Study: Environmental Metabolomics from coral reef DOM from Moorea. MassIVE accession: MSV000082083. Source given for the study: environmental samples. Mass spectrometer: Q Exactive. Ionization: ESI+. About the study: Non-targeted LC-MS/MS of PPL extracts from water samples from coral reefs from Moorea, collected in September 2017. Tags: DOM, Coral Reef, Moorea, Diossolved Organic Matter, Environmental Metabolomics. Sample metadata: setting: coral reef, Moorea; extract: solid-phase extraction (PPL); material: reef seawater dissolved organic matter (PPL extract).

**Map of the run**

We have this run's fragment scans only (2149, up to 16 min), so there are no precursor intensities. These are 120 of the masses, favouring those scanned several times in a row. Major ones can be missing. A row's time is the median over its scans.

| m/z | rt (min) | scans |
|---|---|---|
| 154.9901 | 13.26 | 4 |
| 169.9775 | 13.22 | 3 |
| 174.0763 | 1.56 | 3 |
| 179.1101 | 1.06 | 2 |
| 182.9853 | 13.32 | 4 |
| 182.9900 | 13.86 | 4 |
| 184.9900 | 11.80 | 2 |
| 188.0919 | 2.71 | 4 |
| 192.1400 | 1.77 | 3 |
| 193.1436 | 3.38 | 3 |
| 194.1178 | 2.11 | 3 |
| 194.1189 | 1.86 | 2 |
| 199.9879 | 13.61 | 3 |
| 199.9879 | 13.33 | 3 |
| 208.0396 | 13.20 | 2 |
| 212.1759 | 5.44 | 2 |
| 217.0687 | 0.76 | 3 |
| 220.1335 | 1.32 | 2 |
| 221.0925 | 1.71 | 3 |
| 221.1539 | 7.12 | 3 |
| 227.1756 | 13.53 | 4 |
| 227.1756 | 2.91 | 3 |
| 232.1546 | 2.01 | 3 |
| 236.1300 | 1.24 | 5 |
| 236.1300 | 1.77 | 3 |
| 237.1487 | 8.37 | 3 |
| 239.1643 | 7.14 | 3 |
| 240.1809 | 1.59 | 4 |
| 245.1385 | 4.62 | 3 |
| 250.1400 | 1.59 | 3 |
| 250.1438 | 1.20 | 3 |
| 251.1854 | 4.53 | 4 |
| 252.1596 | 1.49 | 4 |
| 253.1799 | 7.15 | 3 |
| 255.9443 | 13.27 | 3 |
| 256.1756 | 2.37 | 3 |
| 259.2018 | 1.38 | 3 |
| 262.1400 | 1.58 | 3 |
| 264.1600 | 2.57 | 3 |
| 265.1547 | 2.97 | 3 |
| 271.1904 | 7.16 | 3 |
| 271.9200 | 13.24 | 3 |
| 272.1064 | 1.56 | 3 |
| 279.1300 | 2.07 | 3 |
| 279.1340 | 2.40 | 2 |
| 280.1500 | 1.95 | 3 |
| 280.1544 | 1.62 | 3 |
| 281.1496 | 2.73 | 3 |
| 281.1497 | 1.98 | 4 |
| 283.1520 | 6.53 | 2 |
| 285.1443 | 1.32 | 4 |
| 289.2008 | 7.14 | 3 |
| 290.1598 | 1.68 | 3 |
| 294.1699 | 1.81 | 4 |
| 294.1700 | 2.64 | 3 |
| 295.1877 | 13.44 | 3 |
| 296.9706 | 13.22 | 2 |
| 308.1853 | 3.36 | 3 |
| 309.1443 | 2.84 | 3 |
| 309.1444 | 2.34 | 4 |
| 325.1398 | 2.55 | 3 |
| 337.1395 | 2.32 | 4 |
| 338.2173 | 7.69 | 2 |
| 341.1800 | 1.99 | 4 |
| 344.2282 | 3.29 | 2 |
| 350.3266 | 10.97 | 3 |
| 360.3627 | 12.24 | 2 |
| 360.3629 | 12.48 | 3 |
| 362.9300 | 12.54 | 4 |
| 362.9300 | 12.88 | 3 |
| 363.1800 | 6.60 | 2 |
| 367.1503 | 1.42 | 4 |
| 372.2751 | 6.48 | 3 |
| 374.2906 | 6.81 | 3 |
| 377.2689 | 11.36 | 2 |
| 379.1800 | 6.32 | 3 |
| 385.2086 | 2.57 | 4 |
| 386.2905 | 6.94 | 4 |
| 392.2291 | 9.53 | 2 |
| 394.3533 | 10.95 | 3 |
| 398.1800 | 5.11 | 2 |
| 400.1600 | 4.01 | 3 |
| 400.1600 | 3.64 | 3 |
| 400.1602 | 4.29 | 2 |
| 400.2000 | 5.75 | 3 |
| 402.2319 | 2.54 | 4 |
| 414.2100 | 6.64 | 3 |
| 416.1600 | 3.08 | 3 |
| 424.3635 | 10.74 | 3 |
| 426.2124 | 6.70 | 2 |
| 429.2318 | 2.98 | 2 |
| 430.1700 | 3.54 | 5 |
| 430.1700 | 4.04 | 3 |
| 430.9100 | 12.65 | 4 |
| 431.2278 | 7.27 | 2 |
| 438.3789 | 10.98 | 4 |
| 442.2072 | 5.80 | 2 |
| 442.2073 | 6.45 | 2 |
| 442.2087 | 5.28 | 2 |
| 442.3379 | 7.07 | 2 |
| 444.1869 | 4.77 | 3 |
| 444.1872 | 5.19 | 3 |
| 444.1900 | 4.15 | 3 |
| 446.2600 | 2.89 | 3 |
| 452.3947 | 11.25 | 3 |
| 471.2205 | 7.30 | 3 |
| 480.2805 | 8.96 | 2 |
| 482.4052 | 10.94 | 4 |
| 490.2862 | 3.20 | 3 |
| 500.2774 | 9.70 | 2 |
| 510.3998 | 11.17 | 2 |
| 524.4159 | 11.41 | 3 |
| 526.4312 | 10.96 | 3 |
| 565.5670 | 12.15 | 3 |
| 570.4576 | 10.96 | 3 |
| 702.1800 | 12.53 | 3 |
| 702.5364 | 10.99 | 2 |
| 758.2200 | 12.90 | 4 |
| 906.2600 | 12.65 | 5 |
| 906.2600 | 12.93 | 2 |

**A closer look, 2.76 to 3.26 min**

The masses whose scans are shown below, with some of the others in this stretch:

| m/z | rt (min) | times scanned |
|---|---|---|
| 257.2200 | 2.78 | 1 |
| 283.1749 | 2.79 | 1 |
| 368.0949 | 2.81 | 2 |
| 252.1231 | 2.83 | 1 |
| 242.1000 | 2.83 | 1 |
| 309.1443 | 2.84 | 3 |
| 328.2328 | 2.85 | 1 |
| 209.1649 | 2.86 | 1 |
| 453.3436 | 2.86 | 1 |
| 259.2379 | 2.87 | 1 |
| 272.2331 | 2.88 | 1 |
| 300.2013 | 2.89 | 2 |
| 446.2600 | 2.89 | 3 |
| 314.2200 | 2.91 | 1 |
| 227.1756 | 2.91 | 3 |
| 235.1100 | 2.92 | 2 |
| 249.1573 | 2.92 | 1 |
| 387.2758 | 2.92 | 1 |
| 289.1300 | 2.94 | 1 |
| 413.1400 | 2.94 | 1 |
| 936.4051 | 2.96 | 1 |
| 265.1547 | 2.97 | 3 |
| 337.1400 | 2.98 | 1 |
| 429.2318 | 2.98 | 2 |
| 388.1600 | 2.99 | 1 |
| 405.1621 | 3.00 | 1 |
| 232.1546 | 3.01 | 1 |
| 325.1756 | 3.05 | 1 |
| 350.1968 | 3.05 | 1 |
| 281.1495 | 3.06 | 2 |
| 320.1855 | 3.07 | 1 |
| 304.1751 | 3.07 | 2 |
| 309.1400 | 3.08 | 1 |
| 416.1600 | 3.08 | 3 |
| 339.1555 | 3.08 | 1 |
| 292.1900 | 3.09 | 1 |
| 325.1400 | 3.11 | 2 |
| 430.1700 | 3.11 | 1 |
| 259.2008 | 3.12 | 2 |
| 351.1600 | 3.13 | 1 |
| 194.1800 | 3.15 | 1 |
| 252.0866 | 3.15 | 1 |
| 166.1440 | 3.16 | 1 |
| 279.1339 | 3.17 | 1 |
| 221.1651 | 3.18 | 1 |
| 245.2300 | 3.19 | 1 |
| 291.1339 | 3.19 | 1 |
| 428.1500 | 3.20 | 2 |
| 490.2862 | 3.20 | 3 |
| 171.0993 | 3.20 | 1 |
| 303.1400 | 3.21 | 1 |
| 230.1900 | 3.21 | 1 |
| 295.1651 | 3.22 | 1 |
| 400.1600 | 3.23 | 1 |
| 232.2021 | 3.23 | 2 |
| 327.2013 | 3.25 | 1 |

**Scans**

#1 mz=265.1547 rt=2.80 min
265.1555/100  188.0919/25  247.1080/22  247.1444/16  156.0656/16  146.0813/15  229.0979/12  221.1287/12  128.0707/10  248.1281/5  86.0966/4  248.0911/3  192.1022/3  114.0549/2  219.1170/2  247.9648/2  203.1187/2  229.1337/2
Losses from the precursor: NH3 to 248.1281, H2O to 247.1444. The ion is C14H21N2O3+. A better scan would help confirm this. (p = 0.97)

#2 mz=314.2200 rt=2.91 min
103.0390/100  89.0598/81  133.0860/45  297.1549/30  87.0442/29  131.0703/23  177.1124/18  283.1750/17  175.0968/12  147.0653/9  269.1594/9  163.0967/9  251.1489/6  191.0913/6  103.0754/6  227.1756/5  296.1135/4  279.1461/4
Fragments with one fitting formula: 103.0754 C5H11O2+, 103.0390 C4H7O3+, 89.0598 C4H9O2+, 87.0442 C4H7O2+.

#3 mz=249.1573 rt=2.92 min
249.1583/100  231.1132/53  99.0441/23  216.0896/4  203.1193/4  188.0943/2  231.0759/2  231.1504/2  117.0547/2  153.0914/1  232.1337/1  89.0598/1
The ion is C12H22N2NaO2+. Another ion of the same compound would help confirm this.

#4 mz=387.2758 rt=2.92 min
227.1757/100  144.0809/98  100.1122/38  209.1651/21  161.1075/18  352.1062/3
C22H35N4O2+; most likely C22H34N4O2 as [M+H]+. No structure assigned. (p = 0.99) Class: Indoles and derivatives.

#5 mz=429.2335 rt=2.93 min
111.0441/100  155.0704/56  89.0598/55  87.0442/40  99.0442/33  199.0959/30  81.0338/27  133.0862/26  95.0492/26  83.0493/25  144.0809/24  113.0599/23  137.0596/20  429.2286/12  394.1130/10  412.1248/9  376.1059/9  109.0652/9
C18H37O11+; most likely C18H36O11 as [M+H]+. No structure assigned. (p = 0.81) Class: Organooxygen compounds.

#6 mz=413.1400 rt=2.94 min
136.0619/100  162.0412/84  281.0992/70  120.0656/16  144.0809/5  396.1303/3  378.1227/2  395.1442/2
Peaks explained: 162.0412 C6H4N5O+, 136.0619 C5H6N5+. [M+H]+ of C15H20N6O8, probably N6-Threonylcarbamoyladenosine, CC(O)C(NC(=O)Nc1ncnc2c1ncn2C1OC(CO)C(O)C1O)C(=O)O. (p = 0.76). Class: Purine nucleosides.
Ranked candidates for C15H20N6O8 [M+H]+:
  0.76 N6-Threonylcarbamoyladenosine, CC(O)C(NC(=O)Nc1ncnc2c1ncn2C1OC(CO)C(O)C1O)C(=O)O
  0.24 other

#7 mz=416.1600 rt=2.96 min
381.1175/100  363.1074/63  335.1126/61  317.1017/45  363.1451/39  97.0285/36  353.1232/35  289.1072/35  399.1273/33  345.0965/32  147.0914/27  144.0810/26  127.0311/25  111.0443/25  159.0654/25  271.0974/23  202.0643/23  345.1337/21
Fragments with one fitting formula: 159.0654 C7H11O4+, 147.0914 C9H11N2+, 144.0810 C10H10N+, 111.0443 C6H7O2+, 97.0285 C5H5O2+.

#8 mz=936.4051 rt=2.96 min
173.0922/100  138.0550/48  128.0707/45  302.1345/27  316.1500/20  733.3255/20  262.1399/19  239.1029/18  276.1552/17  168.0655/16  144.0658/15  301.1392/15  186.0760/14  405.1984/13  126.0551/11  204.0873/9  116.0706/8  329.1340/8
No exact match. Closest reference: (NAG)(anNAM)-AemG, CC(=O)NC1C(OC2C3COC(O3)C(NC(C)=O)C2OC(C)C(=O)NC(C)C(=O)NC(CCC(=O)NC(CCCC(N)C(=O)O)C(=O)NCC(=O)O)C(=O)O)OC(CO)C(O)C1O ([M+H]+ 908.3731), shifted by +28.0313 (+C2H4). 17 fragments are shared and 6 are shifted. Ion C38H62N7O20+, neutral C38H61N7O20. The link is tentative.

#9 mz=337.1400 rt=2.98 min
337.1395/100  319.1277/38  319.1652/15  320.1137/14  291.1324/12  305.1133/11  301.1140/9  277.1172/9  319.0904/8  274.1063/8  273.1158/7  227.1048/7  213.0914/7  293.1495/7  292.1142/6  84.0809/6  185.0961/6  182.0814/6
Losses from the precursor: NH3 to 320.1137, CH4O to 305.1133, CO2 to 293.1495. Fragment formulas: 320.1137 C16H18NO6+, 305.1133 C15H17N2O5+, 213.0914 C14H13O2+. Best ion formula, uncertain: C16H21N2O6+. (p = 0.85)

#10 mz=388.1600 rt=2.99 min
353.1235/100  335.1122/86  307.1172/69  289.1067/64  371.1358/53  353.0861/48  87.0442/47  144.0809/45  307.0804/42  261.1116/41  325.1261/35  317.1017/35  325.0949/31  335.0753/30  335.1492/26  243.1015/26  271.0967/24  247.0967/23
The ion is C17H26NO9+. (p = 1.00)

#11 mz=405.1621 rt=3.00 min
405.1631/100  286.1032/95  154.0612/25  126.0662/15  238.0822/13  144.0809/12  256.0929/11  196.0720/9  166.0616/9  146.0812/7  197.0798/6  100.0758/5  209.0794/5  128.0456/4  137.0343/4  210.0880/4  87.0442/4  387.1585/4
Fragments with one fitting formula: 154.0612 C6H8N3O2+, 146.0812 C6H12NO3+, 144.0809 C10H10N+, 126.0662 C5H8N3O+, 100.0758 C5H10NO+. Formula candidates: C15H25N4O9+, score 0.25.

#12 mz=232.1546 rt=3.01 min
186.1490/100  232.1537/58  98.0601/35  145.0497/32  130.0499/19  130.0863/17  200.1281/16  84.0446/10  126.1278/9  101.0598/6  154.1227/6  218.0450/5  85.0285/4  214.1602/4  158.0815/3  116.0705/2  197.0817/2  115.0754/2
The ion is C11H22NO4+. (p = 1.00)

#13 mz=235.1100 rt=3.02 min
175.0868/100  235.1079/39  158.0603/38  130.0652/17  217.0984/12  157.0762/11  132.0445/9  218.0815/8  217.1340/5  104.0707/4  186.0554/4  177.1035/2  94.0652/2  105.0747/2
Losses from the precursor: H2O to 217.0984. C12H15N2O3+; most likely C12H14N2O3 as [M+H]+. No structure assigned. (p = 0.87)

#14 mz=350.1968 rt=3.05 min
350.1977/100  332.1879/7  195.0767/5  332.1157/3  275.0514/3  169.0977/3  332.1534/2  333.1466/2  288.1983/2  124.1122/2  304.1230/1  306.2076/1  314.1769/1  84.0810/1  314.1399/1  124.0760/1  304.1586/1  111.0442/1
Losses from the precursor: 2 H2O to 314.1769, CO2 to 306.2076. Best ion formula, uncertain: C19H28NO5+. A better scan would help confirm this.

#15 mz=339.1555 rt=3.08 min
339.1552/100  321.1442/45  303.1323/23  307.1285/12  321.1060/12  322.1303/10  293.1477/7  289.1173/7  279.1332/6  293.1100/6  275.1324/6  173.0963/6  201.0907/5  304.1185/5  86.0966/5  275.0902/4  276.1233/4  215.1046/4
The ion is C16H23N2O6+. (p = 0.94).
Ranked candidates for C16H22N2O6 [M+H]+:
  0.13 Pyriferine b, C=C1CCC(OC)C(=O)C1=C(O)C1(C)NC(=O)CCC(N)C(=O)O1
  0.87 other

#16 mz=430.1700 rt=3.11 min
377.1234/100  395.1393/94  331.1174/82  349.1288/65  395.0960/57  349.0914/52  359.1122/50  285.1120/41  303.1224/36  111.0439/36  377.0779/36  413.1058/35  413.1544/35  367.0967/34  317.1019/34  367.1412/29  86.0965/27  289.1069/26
Fragments: 377.1234 C19H21O8+, 349.1288 C18H21O7+, 331.1174 C18H19O6+. The ion is C19H28NO10+. (p = 1.00)

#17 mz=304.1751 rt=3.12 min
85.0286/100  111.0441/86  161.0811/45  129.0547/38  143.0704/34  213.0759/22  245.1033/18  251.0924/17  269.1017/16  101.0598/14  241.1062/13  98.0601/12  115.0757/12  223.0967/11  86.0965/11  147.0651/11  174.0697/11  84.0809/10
acylcarnitine; CAR 7:1;O2; C14H25NO6; [M+H]+.

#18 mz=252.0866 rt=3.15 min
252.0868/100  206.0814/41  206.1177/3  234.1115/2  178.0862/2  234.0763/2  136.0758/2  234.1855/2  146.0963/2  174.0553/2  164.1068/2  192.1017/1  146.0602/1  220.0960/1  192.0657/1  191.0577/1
Assigned ions: 206.0814 C11H12NO3+, 178.0862 C10H12NO2+. Best formula C12H13NO5 as [M+H]+; not identified further.

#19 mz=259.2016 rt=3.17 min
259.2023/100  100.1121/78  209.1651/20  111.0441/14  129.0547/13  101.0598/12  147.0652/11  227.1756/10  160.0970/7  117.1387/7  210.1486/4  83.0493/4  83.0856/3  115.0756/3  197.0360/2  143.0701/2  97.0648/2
Peaks explained: 227.1756 C12H23N2O2+, 209.1651 C12H21N2O+, 129.0547 C6H9O3+, 111.0441 C6H7O2+, 101.0598 C5H9O2+, 100.1121 C6H14N+. C13H27N2O3+; most likely C13H26N2O3 as [M+H]+. No structure assigned. (p = 0.97). Class: Fatty Acyls.
Ranked candidates for C13H26N2O3 [M+H]+:
  0.45 methyl 6-(6-aminohexylamino)-6-oxohexanoate, COC(=O)CCCCC(=O)NCCCCCCN
  0.18 7-(6-aminohexylamino)-7-oxoheptanoic acid, NCCCCCCNC(=O)CCCCCC(=O)O
  0.37 other

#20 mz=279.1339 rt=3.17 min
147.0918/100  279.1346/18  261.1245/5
Fragments: 261.1245 C14H17N2O3+, 147.0918 C9H11N2+. The ion is C14H19N2O4+. (p = 1.00) Class: Nucleoside and nucleotide analogues.

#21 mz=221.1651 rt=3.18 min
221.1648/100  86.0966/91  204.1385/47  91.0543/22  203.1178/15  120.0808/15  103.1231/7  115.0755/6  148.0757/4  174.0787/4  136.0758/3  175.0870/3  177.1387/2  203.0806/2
Assigned ions: 204.1385 C13H18NO+, 86.0966 C5H12N+. C13H21N2O+; most likely C13H20N2O as [M+H]+. No structure assigned. (p = 0.97). Class: Benzene and substituted derivatives.
Ranked candidates for C13H20N2O [M+H]+:
  0.23 N-(5-aminopentyl)-2-phenylacetamide, NCCCCCNC(=O)Cc1ccccc1 (in silico)
  0.77 other

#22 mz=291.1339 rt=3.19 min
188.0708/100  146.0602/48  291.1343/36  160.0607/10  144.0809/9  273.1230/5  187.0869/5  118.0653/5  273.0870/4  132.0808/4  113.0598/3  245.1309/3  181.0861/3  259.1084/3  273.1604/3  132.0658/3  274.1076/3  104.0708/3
The ion is C15H19N2O4+. (p = 1.00)

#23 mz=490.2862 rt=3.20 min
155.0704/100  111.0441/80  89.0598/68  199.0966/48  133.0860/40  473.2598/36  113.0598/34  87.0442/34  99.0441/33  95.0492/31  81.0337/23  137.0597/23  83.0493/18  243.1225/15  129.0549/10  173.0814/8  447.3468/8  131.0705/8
Peaks explained: 155.0704 C8H11O3+, 111.0441 C6H7O2+, 89.0598 C4H9O2+. C20H44NO12+; most likely C20H40O12 as [M+NH4]+. No structure assigned. (p = 0.97) Class: Organooxygen compounds.

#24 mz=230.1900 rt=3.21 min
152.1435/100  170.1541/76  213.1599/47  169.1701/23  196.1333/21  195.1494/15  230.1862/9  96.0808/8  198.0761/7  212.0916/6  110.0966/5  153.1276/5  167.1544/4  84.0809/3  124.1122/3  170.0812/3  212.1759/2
Losses from the precursor: C6H6 to 152.1435. Fragments with one fitting formula: 152.1435 C10H18N+, 110.0966 C7H12N+, 96.0808 C6H10N+.

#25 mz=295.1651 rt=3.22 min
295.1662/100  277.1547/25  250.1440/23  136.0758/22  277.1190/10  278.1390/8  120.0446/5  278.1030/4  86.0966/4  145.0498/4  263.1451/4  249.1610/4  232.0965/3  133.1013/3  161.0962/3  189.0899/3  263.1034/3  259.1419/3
C15H23N2O4+; most likely C15H22N2O4 as [M+H]+. No structure assigned. (p = 0.93) Class: Carboxylic acids and derivatives.

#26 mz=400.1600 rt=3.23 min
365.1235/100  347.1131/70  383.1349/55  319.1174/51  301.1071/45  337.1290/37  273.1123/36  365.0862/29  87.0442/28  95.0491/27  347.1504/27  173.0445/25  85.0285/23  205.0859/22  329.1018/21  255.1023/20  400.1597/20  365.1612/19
Fragments: 383.1349 C18H23O9+, 365.1235 C18H21O8+, 347.1131 C18H19O7+, 319.1174 C17H19O6+. The ion is C18H26NO9+. (p = 1.00)

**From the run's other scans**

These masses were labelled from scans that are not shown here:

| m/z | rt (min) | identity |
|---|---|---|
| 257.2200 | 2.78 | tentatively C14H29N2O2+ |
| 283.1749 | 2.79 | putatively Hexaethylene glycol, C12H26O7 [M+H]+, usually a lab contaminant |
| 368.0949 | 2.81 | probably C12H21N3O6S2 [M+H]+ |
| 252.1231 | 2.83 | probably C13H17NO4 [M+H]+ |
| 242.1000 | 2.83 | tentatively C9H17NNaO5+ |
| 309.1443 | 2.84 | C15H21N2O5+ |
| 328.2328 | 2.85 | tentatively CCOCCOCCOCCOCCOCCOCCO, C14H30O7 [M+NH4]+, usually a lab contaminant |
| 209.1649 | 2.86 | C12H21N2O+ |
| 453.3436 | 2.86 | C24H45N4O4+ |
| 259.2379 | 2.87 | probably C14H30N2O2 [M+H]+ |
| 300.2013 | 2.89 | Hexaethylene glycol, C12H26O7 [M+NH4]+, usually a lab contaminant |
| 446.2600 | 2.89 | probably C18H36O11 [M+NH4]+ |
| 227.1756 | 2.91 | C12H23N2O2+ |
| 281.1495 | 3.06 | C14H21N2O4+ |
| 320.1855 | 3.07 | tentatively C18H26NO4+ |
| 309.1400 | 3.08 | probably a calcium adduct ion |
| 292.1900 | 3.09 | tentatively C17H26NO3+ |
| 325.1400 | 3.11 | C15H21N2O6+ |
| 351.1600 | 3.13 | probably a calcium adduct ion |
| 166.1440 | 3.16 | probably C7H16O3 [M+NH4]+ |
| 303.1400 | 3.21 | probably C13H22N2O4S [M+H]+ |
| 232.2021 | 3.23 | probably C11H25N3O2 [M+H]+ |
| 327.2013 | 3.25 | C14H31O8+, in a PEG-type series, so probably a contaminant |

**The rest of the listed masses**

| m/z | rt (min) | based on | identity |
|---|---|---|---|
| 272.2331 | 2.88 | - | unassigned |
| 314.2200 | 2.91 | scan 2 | unassigned |
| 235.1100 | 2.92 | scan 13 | probably C12H14N2O3 [M+H]+ |
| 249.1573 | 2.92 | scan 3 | probably C12H22N2NaO2+ |
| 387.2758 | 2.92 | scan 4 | probably C22H34N4O2 [M+H]+ |
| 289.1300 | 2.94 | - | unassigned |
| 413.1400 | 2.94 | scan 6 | likely N6-Threonylcarbamoyladenosine, C15H20N6O8 [M+H]+ |
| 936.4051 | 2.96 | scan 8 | probably C38H61N7O20 [M+H]+ |
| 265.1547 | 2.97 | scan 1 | probably C14H21N2O3+ |
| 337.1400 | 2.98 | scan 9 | tentatively C16H21N2O6+ |
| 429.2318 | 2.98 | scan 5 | probably C18H36O11 [M+H]+ |
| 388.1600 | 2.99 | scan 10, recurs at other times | C17H26NO9+ (perhaps background, or a peak's tail) |
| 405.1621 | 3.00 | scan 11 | unassigned |
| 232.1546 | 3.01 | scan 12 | C11H22NO4+ |
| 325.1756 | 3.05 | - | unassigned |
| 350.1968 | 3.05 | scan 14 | tentatively C19H28NO5+ |
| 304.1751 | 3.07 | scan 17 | CAR 7:1;O2, C14H25NO6 [M+H]+ |
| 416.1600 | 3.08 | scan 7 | unassigned |
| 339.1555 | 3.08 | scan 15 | C16H23N2O6+ |
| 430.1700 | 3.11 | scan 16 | C19H28NO10+ |
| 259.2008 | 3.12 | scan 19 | probably C13H26N2O3 [M+H]+ |
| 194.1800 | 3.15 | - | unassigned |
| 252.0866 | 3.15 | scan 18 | probably C12H13NO5 [M+H]+ |
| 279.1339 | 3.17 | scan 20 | C14H19N2O4+ |
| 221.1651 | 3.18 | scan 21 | probably C13H20N2O [M+H]+ |
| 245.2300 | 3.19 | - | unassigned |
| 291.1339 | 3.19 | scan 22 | C15H19N2O4+ |
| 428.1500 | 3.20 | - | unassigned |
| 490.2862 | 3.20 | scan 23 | probably C20H40O12 [M+NH4]+ |
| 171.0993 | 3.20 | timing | probably [M+Na]+ of the molecule that gives 166.1440 (C7H16O3) |
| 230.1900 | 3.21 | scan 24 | unassigned |
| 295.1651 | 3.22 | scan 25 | probably C15H22N2O4 [M+H]+ |
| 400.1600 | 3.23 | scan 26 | C18H26NO9+ |

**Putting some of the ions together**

- At 3.16 min, 2 masses probably come from one molecule, C7H16O3: 166.1440 [M+NH4]+ and 171.0993 [M+Na]+.